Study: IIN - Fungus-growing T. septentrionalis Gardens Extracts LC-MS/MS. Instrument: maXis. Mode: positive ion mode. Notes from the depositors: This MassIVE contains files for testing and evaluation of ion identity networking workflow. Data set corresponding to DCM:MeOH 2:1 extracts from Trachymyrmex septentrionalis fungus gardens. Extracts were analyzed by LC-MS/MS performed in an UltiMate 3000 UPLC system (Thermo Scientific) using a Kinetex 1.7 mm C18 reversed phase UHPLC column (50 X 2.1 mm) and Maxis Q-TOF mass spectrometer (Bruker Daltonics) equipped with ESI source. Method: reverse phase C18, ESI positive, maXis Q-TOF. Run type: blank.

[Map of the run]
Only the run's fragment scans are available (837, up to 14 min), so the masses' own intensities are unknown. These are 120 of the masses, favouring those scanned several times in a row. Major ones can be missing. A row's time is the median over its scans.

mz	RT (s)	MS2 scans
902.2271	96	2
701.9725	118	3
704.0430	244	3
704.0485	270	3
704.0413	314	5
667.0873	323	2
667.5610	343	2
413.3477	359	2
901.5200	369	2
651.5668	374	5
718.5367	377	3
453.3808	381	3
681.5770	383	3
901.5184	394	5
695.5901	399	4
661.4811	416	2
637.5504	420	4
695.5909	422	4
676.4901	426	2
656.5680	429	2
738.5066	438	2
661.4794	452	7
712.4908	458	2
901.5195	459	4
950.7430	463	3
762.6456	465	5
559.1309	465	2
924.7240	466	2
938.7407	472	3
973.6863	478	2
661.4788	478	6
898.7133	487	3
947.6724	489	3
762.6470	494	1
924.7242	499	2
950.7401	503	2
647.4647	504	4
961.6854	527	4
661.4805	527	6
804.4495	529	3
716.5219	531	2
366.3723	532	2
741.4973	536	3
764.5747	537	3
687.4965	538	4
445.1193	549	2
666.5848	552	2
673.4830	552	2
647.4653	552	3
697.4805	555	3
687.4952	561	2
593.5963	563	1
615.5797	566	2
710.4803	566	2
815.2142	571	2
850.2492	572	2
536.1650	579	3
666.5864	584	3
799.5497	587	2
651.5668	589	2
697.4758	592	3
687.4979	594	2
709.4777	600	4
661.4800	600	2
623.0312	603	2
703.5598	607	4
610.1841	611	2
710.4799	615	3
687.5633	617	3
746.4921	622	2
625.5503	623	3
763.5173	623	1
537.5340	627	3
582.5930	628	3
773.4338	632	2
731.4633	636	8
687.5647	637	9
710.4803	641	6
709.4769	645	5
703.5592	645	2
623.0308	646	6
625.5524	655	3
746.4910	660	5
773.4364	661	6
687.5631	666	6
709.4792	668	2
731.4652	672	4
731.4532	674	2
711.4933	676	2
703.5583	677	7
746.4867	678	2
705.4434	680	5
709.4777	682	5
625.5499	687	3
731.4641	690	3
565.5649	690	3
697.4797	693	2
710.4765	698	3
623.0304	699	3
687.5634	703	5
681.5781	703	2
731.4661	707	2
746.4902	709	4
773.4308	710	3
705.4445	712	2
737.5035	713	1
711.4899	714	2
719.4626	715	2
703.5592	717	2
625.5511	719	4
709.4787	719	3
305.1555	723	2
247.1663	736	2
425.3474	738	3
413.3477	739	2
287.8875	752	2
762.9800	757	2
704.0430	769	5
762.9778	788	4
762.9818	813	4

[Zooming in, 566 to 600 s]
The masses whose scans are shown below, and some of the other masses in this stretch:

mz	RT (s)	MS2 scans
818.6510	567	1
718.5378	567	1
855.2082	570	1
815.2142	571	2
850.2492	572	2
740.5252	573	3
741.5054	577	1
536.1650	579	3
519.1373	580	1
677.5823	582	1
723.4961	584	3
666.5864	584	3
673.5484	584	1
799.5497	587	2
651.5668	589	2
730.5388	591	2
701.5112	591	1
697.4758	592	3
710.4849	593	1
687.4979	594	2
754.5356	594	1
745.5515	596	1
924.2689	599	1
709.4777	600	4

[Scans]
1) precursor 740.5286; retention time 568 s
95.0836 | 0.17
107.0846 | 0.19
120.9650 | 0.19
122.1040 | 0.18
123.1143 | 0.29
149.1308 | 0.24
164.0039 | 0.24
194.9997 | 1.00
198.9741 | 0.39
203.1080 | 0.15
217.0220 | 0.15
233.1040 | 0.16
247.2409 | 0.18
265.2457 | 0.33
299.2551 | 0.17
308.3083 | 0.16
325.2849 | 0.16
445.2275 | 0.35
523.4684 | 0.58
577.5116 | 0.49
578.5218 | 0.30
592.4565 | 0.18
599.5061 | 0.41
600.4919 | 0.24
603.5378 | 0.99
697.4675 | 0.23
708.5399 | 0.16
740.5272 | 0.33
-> Tentative composition C41H74NO10+.
Peak formulas, by exact mass: 740.5272 = C41H74NO10+ precursor; 603.5378 = C39H71O4+ (C2H3NO6 lost); 599.5061 = C39H67O4+ (C2H7NO6 lost); 592.4565 = C35H62NO6+ (C6H12O4 lost); 523.4684 = C33H63O4+; 247.2409 = C18H31+; 203.1080 = C13H15O2+; 107.0846 = C8H11+

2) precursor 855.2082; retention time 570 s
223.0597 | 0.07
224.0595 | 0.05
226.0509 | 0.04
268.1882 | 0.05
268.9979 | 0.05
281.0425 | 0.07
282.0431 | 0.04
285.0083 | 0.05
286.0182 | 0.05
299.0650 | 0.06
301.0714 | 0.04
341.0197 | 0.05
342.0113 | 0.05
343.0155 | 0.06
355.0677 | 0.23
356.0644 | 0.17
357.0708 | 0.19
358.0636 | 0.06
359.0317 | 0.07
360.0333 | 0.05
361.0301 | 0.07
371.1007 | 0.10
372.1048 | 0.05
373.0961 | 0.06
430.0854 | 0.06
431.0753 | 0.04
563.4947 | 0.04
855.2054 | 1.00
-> Tentative composition C42H40NaO18+.
Peak formulas, by exact mass: 855.2054 = C42H40NaO18+ precursor; 371.1007 = C25H16NaO2+; 355.0677 = C15H15O10+; 301.0714 = C16H13O6+; 299.0650 = C18H12NaO3+; 223.0597 = C11H11O5+

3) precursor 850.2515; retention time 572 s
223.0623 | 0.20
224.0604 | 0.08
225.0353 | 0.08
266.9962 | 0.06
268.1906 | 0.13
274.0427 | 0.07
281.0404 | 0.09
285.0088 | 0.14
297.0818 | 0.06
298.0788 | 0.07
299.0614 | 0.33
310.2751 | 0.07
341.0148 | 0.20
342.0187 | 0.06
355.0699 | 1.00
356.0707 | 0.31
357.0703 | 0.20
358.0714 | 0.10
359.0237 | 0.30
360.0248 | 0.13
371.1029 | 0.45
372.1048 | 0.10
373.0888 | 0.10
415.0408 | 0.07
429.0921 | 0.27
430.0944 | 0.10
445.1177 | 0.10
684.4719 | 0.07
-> Likely siloxane background ion.

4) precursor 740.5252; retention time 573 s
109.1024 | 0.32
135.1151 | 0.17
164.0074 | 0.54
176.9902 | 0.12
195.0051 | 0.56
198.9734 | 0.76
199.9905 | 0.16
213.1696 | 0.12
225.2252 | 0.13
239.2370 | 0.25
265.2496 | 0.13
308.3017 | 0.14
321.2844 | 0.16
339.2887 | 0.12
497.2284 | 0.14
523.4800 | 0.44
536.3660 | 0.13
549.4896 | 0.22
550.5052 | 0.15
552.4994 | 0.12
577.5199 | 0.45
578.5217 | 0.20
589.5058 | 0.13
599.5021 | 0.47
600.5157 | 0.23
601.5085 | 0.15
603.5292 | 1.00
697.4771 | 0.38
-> Likely formula C41H74NO8P ([M+H]+, ion C41H75NO8P+). Class: Glycerophospholipids. A better scan would help confirm this.
Peak formulas, by exact mass: 697.4771 = C39H70O8P+ (C2H5N lost); 599.5021 = C39H67O4+ (C2H8NO4P lost); 577.5199 = C37H69O4+ (C4H6NO4P lost); 552.4994 = C34H66NO4+ (C7H9O4P lost); 549.4896 = C35H65O4+ (C6H10NO4P lost); 536.3660 = C27H55NO7P+; 339.2887 = C21H39O3+; 239.2370 = C16H31O+; 195.0051 = C5H8O6P+; 109.1024 = C8H13+

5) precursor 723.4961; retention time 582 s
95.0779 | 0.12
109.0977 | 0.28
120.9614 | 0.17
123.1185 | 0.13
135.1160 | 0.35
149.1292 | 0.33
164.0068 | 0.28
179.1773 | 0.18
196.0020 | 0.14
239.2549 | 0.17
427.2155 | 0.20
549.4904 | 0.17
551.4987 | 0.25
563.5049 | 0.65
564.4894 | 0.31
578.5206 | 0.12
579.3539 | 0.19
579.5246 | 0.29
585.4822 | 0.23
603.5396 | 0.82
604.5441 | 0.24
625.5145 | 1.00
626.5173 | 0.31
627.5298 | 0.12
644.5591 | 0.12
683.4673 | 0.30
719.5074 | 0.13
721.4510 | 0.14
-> Tentative composition C41H72O8P+. This ion alone may not settle the call.

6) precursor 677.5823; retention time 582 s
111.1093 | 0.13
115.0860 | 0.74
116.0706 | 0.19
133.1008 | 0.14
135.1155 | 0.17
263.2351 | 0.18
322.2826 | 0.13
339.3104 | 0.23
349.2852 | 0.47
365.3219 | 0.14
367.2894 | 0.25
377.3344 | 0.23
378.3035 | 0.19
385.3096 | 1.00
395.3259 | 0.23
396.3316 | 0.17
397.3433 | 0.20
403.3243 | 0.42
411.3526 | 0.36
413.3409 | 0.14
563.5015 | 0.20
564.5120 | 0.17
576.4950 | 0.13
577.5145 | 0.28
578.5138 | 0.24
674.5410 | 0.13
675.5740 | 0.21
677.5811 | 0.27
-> By mass alone: 116.0706 C5H10NO2+, 115.0860 C5H11N2O+.

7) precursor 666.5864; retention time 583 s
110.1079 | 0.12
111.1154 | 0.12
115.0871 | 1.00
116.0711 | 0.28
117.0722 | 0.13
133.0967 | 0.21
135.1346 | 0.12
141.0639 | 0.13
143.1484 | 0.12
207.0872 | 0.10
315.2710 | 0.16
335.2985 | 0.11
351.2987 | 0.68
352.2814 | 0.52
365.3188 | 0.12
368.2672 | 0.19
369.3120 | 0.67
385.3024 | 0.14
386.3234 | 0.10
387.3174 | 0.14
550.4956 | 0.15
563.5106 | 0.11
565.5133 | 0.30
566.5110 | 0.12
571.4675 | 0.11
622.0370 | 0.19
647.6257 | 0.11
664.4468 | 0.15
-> By mass alone: 116.0711 C5H10NO2+, 115.0871 C5H11N2O+, 111.1154 C8H15+.

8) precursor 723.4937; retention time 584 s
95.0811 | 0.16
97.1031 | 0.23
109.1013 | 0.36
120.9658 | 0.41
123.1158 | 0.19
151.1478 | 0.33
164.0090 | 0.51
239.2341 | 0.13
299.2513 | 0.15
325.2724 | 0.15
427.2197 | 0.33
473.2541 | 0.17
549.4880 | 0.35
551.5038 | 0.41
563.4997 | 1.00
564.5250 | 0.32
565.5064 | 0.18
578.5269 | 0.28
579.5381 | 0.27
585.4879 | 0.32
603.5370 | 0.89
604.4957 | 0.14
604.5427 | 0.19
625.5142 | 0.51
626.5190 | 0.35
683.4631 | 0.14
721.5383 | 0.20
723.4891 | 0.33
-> Tentative composition C39H73NaO8P+.
Peak formulas, by exact mass: 723.4891 = C39H73NaO8P+ precursor; 625.5142 = C39H70NaO4+ (H3PO4 lost); 603.5370 = C37H72NaO4+ (C2HO4P lost); 579.5381 = C37H71O4+ (C2H2NaO4P lost); 427.2197 = C20H37NaO6P+; 151.1478 = C11H19+; 123.1158 = C9H15+; 109.1013 = C8H13+

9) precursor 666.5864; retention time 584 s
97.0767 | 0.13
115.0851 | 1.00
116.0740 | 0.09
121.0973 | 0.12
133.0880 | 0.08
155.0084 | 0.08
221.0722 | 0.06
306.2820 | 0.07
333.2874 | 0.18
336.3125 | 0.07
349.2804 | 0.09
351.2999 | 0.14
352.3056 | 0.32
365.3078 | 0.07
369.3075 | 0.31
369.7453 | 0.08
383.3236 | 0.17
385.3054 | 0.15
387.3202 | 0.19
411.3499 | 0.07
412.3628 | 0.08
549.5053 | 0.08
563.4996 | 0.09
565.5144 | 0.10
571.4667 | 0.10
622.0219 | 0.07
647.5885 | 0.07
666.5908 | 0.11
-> By mass alone: 115.0851 C5H11N2O+, 97.0767 C5H9N2+.

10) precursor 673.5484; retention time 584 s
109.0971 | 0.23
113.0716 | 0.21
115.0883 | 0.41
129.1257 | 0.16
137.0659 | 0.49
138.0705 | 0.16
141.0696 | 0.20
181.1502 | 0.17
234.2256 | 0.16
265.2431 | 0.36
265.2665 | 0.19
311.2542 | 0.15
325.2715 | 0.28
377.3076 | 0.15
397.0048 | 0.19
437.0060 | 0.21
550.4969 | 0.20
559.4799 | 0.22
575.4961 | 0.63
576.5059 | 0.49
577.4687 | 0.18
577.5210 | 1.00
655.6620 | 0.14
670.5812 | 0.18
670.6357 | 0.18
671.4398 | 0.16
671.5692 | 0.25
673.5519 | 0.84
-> The ion is C39H74N2NaO5+. This ion alone may not settle the call.

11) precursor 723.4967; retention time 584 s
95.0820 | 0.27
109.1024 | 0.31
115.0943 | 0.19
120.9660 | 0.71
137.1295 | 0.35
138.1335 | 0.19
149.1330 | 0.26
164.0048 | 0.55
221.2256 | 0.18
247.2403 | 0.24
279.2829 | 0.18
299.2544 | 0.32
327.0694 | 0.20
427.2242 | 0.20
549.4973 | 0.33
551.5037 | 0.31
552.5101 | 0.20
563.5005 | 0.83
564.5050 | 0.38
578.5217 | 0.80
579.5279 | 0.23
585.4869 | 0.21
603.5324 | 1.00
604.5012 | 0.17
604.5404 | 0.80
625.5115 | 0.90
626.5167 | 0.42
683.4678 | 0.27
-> By mass alone: 149.1330 C11H17+, 109.1024 C8H13+.

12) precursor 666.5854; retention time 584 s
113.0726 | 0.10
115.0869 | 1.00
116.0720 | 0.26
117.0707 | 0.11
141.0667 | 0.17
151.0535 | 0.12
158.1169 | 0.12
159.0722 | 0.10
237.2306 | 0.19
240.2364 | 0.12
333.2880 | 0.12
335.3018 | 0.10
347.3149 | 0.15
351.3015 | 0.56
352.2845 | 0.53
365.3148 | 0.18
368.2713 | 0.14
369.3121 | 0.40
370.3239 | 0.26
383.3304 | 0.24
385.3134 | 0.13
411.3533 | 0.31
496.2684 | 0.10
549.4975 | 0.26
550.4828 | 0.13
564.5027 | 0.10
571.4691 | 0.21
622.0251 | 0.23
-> By mass alone: 117.0707 C9H9+, 115.0869 C5H11N2O+.

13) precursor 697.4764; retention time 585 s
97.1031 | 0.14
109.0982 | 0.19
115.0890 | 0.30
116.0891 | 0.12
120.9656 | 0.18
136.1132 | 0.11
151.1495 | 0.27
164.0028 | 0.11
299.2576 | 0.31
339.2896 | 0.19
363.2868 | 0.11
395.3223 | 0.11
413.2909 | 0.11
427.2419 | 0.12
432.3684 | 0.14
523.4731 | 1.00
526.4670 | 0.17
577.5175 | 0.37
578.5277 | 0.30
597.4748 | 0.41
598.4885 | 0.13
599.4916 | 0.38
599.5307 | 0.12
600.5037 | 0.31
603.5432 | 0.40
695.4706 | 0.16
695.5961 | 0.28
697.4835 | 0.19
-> Likely the lipid PA 34:1 (C37H71O8P, [M+Na]+).
Peak formulas, by exact mass: 697.4835 = C37H71NaO8P+ precursor; 577.5175 = C35H70NaO4+ (C2HO4P lost); 427.2419 = C19H40O8P+; 299.2576 = C18H35O3+

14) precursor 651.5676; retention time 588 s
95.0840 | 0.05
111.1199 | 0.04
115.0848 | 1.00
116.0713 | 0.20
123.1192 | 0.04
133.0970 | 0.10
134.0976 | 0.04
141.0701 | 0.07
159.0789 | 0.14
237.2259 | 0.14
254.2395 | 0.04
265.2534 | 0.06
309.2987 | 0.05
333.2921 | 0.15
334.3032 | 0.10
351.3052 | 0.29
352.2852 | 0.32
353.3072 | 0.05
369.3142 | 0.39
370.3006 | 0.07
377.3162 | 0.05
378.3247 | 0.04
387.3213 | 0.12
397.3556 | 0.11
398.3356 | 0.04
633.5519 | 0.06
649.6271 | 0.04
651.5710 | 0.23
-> Likely formula C39H74N2O5 ([M+H]+, ion C39H75N2O5+).

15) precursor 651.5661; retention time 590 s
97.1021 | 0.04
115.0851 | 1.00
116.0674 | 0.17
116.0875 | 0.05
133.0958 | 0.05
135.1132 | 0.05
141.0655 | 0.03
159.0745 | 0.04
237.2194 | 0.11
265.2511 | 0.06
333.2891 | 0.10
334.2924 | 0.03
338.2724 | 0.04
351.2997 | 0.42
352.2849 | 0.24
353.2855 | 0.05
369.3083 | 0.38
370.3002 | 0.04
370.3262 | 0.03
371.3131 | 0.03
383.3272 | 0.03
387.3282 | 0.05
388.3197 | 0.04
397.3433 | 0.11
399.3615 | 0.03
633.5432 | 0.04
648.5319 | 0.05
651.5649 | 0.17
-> Likely formula C39H74N2O5 ([M+H]+, ion C39H75N2O5+). Class: Carboxylic acids and derivatives.
Structure candidates for C39H74N2O5 [M+H]+, most likely first: CCCCCCCCC=CCCCCCCCC(=O)OC(CCCCCCCCCCCCC)CC(=O)NC(CCCN)C(=O)O (in silico): 0.09; CCCCCCCCC=CCCCCCCCC(=O)OC(CCCCCCCC)CCCCCCC(=O)NC(CCCN)C(=O)O: 0.07; none of these: 0.84
Peak formulas, by exact mass: 651.5649 = C39H75N2O5+ precursor; 397.3433 = C23H45N2O3+; 369.3083 = C21H41N2O3+; 352.2849 = C21H38NO3+; 351.2997 = C21H39N2O2+; 333.2891 = C21H37N2O+; 265.2511 = C18H33O+; 237.2194 = C16H29O+; 135.1132 = C5H15N2O2+; 133.0958 = C5H13N2O2+; 115.0851 = C5H11N2O+; 97.1021 = C7H13+

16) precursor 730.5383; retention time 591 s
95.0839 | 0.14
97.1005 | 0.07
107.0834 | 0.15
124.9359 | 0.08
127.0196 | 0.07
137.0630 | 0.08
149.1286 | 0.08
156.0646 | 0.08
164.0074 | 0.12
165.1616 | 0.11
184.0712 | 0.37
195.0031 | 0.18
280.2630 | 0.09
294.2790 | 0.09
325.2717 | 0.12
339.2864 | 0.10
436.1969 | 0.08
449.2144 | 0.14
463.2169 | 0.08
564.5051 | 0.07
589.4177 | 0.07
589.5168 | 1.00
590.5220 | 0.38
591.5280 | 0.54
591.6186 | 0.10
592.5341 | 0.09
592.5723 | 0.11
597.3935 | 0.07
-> The ion is C40H77NO8P+. Class: Glycerophospholipids.
Peak formulas, by exact mass: 589.5168 = C38H69O4+ (C2H8NO4P lost); 589.4177 = C32H62O7P+ (C8H15NO lost); 339.2864 = C21H39O3+; 325.2717 = C20H37O3+; 294.2790 = C19H36NO+; 280.2630 = C18H34NO+; 156.0646 = C7H10NO3+; 97.1005 = C7H13+

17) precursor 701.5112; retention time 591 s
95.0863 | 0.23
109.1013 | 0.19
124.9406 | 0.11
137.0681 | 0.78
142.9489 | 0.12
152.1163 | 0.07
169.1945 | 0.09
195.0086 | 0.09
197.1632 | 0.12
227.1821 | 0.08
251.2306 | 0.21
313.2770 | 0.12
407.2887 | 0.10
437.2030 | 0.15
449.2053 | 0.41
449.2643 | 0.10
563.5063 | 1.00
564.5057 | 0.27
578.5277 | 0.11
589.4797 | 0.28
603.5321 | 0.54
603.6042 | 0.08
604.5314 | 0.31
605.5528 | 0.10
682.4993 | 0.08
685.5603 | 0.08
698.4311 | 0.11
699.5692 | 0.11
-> Likely the lipid PA 36:2 (C39H73O8P, [M+H]+).
Peak formulas, by exact mass: 605.5528 = C39H73O4+ (HO4P lost); 603.5321 = C39H71O4+ (H3PO4 lost); 589.4797 = C37H65O5+; 563.5063 = C36H67O4+ (C3H7O4P lost); 449.2643 = C22H42O7P+; 407.2887 = C21H44O5P+; 169.1945 = C12H25+; 109.1013 = C8H13+; 95.0863 = C7H11+

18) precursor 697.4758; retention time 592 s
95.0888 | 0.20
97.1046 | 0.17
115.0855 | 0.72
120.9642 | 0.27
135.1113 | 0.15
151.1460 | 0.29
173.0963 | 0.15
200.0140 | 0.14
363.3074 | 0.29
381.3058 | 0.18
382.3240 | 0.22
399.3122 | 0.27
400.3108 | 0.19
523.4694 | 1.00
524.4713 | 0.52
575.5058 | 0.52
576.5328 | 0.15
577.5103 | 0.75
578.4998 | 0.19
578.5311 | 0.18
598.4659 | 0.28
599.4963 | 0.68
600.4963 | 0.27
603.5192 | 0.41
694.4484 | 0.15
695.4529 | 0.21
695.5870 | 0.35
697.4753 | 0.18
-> A weak lead: PA 34:1, C37H71O8P, [M+Na]+.
Peak formulas, by exact mass: 697.4753 = C37H71NaO8P+ precursor; 599.4963 = C37H68NaO4+ (H3PO4 lost); 173.0963 = C12H13O+

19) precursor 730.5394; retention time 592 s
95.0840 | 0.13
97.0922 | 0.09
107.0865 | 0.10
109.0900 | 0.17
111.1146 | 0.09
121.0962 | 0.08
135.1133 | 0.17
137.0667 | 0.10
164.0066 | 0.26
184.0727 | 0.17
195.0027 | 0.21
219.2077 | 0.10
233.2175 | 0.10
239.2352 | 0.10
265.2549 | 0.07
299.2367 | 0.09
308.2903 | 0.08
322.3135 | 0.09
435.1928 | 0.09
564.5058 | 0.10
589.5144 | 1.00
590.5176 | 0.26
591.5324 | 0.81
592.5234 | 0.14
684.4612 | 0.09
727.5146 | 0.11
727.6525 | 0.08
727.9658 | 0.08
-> Tentative composition C40H77NO8P+.
Peak formulas, by exact mass: 591.5324 = C38H71O4+ (C2H6NO4P lost); 299.2367 = C21H31O+; 239.2352 = C16H31O+; 184.0727 = C5H15NO4P+; 107.0865 = C8H11+

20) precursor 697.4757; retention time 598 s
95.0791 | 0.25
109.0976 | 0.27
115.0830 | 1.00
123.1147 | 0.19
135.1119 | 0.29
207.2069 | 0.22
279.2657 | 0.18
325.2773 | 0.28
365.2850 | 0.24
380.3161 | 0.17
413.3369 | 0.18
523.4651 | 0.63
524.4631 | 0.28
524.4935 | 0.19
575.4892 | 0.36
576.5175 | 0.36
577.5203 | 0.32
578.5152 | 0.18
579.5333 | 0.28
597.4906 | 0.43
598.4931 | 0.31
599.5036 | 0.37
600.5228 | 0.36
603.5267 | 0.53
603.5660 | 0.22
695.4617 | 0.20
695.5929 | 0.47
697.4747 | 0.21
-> Tentative composition C37H71NaO8P+.

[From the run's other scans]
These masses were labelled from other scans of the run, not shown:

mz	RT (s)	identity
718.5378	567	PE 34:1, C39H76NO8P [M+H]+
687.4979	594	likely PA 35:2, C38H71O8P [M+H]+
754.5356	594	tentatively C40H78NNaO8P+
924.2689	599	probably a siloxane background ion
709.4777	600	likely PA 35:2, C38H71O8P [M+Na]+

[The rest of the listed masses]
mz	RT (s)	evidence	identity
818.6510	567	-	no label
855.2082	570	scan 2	tentatively C42H40NaO18+
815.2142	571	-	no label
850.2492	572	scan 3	probably a siloxane background ion
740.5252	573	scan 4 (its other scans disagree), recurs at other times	probably C41H74NO8P [M+H]+ (perhaps background, or a peak's tail)
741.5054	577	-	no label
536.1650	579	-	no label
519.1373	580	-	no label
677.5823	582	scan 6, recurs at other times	no label (perhaps background, or a peak's tail)
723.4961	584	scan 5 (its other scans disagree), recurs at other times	tentatively C41H72O8P+ (perhaps background, or a peak's tail)
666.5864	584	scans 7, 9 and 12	no label
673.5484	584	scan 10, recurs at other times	probably C39H74N2NaO5+ (perhaps background, or a peak's tail)
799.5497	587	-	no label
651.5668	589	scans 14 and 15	probably C39H74N2O5 [M+H]+
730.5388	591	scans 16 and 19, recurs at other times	C40H77NO8P+ (perhaps background, or a peak's tail)
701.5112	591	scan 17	likely PA 36:2, C39H73O8P [M+H]+
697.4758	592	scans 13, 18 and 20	likely PA 34:1, C37H71O8P [M+Na]+
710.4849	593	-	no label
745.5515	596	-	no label